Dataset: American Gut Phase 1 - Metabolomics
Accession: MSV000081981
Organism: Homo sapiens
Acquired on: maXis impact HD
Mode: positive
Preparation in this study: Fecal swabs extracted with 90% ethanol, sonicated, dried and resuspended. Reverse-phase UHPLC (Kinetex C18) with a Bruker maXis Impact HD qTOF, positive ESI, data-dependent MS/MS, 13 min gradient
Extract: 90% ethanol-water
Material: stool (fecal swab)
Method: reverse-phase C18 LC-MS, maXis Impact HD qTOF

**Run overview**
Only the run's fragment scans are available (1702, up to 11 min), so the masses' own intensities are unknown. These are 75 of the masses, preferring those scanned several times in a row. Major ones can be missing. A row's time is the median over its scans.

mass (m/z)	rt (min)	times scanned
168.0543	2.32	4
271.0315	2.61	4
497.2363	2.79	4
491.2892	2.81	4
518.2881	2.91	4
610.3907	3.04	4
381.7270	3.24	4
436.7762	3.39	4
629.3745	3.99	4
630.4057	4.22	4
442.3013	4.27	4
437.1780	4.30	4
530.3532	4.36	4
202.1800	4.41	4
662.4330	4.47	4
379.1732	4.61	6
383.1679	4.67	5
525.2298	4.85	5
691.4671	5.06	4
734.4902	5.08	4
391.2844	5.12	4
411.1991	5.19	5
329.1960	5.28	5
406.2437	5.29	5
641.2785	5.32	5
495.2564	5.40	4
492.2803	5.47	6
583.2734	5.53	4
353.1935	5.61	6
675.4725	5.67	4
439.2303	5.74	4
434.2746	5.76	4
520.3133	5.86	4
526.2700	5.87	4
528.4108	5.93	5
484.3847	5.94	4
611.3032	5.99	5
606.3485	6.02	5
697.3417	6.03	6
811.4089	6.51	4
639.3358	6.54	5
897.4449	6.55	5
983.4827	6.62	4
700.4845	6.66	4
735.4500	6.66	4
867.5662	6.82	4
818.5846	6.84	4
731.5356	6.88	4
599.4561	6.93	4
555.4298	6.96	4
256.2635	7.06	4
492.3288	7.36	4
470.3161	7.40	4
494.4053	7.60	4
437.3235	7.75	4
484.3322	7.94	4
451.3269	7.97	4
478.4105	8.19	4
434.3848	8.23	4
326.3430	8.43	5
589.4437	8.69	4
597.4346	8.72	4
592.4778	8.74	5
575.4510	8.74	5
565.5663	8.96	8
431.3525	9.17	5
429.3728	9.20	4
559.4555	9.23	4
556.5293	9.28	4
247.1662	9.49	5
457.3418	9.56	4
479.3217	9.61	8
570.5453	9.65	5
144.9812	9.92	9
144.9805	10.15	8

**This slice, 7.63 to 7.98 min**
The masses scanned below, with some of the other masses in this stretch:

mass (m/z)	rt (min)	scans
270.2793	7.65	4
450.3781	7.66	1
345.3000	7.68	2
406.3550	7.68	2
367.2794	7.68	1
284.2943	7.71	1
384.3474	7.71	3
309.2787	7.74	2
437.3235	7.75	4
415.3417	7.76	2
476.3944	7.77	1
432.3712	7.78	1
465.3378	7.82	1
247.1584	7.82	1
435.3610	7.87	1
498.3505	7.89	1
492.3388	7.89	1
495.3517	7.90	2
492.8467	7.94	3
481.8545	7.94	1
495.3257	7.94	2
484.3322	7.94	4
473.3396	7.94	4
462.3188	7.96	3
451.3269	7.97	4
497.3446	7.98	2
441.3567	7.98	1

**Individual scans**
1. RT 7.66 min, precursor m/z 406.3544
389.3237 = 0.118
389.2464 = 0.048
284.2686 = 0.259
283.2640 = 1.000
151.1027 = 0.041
Best ion formula, uncertain: C22H48NO5+. This scan alone may not settle the call. Much of the strong signal is not assigned to this ion.

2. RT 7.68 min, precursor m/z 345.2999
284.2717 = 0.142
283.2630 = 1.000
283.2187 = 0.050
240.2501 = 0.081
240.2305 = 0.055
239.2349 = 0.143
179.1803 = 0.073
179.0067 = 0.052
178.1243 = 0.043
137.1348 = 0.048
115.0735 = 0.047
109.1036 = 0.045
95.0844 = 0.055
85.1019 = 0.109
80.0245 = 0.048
Likely 2-(2-hydroxyethoxy)ethyl hexadecanoate, CCCCCCCCCCCCCCCC(=O)OCCOCCO or a close isomer (C20H40O4, [M+H]+). (p = 0.74). Class: Fatty Acyls.
Peak formulas, by exact mass: 283.2630 C18H35O2+ (loss of C2H6O2); 95.0844 C7H11+; 85.1019 C6H13+

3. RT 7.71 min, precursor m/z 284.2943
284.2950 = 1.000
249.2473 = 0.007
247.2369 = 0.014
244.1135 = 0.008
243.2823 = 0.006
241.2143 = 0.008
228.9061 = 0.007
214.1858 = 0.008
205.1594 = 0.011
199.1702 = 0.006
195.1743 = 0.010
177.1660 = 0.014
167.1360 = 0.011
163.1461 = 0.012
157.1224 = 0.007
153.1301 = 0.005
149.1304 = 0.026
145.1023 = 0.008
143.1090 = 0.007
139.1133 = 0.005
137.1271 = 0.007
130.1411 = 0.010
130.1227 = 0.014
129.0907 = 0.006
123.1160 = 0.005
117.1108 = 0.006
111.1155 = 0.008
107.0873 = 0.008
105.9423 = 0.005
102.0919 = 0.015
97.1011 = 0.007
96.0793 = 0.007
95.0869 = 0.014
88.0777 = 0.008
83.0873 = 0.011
Best ion formula, uncertain: C18H38NO+.

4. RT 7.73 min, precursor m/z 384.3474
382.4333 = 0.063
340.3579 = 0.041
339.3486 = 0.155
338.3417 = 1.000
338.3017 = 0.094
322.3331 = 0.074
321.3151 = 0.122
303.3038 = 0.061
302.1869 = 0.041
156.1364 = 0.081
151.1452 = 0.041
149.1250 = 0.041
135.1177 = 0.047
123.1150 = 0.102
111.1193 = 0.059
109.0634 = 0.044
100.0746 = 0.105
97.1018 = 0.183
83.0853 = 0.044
Ion C23H46NO3+, likely [M+H]+ of C23H45NO3; structure open. (p = 0.88). Class: Carboxylic acids and derivatives.
Peak formulas, by exact mass: 340.3579 C22H46NO+ (loss of CO2); 338.3417 C22H44NO+ (loss of CH2O2); 321.3151 C22H41O+ (loss of CH5NO2); 303.3038 C22H39+; 100.0746 C5H10NO+; 97.1018 C7H13+; 83.0853 C6H11+

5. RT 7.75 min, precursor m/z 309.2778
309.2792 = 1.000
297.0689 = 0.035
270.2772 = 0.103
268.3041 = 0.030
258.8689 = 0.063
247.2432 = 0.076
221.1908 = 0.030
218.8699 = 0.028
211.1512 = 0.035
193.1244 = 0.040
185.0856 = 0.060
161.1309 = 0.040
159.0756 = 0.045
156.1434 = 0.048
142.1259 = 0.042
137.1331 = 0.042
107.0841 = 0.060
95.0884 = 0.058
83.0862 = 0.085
The ion is C20H37O2+. This scan alone may not settle the call.

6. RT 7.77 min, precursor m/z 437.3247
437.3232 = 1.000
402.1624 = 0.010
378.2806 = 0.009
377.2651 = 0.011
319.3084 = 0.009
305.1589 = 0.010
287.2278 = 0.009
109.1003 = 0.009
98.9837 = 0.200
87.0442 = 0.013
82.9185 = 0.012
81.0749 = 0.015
Best ion formula, uncertain: C24H46NaO5+. Another ion of the same compound would help confirm this. (p = 0.61).
Peak formulas, by exact mass: 437.3232 C24H46NaO5+ precursor; 377.2651 C21H38NaO4+ (loss of C3H8O); 109.1003 C8H13+; 87.0442 C4H7O2+

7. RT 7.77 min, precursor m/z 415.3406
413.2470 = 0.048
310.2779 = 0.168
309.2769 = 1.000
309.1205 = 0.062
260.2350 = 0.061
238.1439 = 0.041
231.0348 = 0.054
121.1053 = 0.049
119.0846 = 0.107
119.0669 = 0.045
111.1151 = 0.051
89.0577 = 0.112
[M+H]+ of C24H46O5; a weak lead is 2-[2-(2-hydroxyethoxy)ethoxy]ethyl (Z)-octadec-9-enoate, CCCCCCCCC=CCCCCCCCC(=O)OCCOCCOCCO or something close to it. (p = 0.55). Class: Fatty Acyls. This scan alone may not settle the call.
Peak formulas, by exact mass: 309.2769 C20H37O2+; 119.0846 C9H11+

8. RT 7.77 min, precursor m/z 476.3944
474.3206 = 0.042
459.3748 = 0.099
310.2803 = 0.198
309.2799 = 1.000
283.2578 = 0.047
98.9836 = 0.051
Best ion formula, uncertain: C26H54NO6+. This scan alone may not settle the call. Much of the strong signal is not assigned to this ion.

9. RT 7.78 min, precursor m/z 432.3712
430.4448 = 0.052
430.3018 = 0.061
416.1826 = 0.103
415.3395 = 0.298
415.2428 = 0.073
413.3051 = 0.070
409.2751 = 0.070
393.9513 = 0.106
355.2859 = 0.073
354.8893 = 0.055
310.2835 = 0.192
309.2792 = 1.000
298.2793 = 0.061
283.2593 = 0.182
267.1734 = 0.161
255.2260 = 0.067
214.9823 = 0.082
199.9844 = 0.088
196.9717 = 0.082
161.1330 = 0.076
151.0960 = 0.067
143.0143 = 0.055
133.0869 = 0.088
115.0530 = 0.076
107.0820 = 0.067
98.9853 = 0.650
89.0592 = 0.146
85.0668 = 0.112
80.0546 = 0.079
Appears at about the same time as scan 7, and the two masses fit one molecule, C24H46O5, as [M+H]+ there and [M+NH4]+ here. That would make the ion C24H50NO5+.

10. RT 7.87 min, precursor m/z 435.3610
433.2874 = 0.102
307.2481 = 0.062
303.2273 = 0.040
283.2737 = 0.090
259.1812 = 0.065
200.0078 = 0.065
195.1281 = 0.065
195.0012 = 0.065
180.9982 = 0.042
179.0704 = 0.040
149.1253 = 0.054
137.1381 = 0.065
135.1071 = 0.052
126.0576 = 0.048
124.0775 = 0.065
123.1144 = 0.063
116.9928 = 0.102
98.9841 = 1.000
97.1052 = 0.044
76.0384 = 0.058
Tentatively Tris(2-ethylhexyl)phosphate, CCCCC(CC)COP(=O)(OCC(CC)CCCC)OCC(CC)CCCC (C24H51O4P, [M+H]+). (p = 0.51). Class: Organic phosphoric acids and derivatives.
Peak formulas, by exact mass: 98.9841 H4O4P+
Chance of each structure for C24H51O4P [M+H]+: Tris(2-ethylhexyl)phosphate, CCCCC(CC)COP(=O)(OCC(CC)CCCC)OCC(CC)CCCC 0.51; something else 0.49

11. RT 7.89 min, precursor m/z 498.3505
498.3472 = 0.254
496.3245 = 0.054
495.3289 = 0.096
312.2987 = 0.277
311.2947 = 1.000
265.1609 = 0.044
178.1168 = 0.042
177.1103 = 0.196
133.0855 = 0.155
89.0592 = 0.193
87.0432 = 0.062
Low-mass fragments fit 89.0592 C4H9O2+, 87.0432 C4H7O2+. Often a marker: 89.0592 (polyethylene glycol unit); isomers are possible. Formula: undetermined. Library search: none.

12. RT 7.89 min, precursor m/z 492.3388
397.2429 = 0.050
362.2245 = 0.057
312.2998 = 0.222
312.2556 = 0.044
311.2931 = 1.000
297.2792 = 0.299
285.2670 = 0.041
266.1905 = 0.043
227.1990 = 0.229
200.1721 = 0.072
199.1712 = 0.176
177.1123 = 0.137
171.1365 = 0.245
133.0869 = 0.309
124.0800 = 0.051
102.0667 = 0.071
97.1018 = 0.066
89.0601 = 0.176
Low-mass fragments fit 97.1018 C7H13+, 89.0601 C4H9O2+. Often a marker: 89.0601 (polyethylene glycol unit); isomers are possible. Formula: undetermined. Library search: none.

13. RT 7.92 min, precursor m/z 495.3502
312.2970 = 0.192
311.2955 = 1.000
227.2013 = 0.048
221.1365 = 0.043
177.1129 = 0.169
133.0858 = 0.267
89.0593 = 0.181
Best ion formula, uncertain: C32H47O4+. This scan alone may not settle the call. (p = 0.62).
Peak formulas, by exact mass: 311.2955 C20H39O2+; 227.2013 C14H27O2+

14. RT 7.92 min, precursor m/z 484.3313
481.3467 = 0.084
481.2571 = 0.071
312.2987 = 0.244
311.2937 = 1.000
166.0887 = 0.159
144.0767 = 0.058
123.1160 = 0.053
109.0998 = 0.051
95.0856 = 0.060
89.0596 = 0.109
Low-mass fragments fit 123.1160 C9H15+, 95.0856 C7H11+, 89.0596 C4H9O2+. Formula: undetermined. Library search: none.

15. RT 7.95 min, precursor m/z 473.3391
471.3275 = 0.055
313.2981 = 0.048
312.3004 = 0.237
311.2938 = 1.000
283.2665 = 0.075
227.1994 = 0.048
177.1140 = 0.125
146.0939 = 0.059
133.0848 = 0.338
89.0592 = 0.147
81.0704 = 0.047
[M+Na]+ of C31H46O2; a weak lead is Phylloquinone, CC(=CCC1=C(C)C(=O)c2ccccc2C1=O)CCCC(C)CCCC(C)CCCC(C)C or something close to it. This scan alone may not settle the call. (p = 0.52).
Peak formulas, by exact mass: 311.2938 C20H39O2+; 227.1994 C14H27O2+; 81.0704 C6H9+

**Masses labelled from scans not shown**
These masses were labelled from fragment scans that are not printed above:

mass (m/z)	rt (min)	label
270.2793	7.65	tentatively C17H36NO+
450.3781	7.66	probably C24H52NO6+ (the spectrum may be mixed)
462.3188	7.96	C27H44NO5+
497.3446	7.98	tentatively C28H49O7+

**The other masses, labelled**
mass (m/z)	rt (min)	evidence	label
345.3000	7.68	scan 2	likely 2-(2-hydroxyethoxy)ethyl hexadecanoate or an isomer, C20H40O4 [M+H]+, usually a lab contaminant
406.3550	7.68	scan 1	tentatively C22H48NO5+ (the spectrum may be mixed)
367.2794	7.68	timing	probably [M+Na]+ of the molecule that gives 345.3000 (likely 2-(2-hydroxyethoxy)ethyl hexadecanoate or an isomer), usually a lab contaminant
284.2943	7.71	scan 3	tentatively C18H38NO+
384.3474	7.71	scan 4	probably C23H45NO3 [M+H]+
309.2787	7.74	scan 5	probably C20H37O2+
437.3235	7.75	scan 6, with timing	probably [M+Na]+ of the molecule that gives 415.3417 (C24H46O5), usually a lab contaminant
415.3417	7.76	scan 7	tentatively 2-[2-(2-hydroxyethoxy)ethoxy]ethyl (Z)-octadec-9-enoate or an isomer, C24H46O5 [M+H]+, usually a lab contaminant
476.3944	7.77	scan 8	tentatively C26H54NO6+ (the spectrum may be mixed)
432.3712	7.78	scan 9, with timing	probably [M+NH4]+ of the molecule that gives 415.3417 (C24H46O5), usually a lab contaminant
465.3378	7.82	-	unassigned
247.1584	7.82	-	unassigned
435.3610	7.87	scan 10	tentatively Tris(2-ethylhexyl)phosphate, C24H51O4P [M+H]+, usually a lab contaminant
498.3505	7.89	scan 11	unassigned
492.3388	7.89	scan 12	unassigned
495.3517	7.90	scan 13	tentatively C32H47O4+
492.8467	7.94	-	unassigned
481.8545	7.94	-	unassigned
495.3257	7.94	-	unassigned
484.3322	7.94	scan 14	unassigned
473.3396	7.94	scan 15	tentatively Phylloquinone or an isomer, C31H46O2 [M+Na]+
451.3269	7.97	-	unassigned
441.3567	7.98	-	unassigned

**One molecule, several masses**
- At 7.68 min, 2 masses probably come from one molecule, likely 2-(2-hydroxyethoxy)ethyl hexadecanoate or an isomer (C20H40O4), usually a lab contaminant: 345.3000 [M+H]+ and 367.2794 [M+Na]+.
- At 7.76 min, 3 masses probably come from one molecule, tentatively 2-[2-(2-hydroxyethoxy)ethoxy]ethyl (Z)-octadec-9-enoate or an isomer (C24H46O5), usually a lab contaminant: 415.3417 [M+H]+, 437.3235 [M+Na]+ and 432.3712 [M+NH4]+.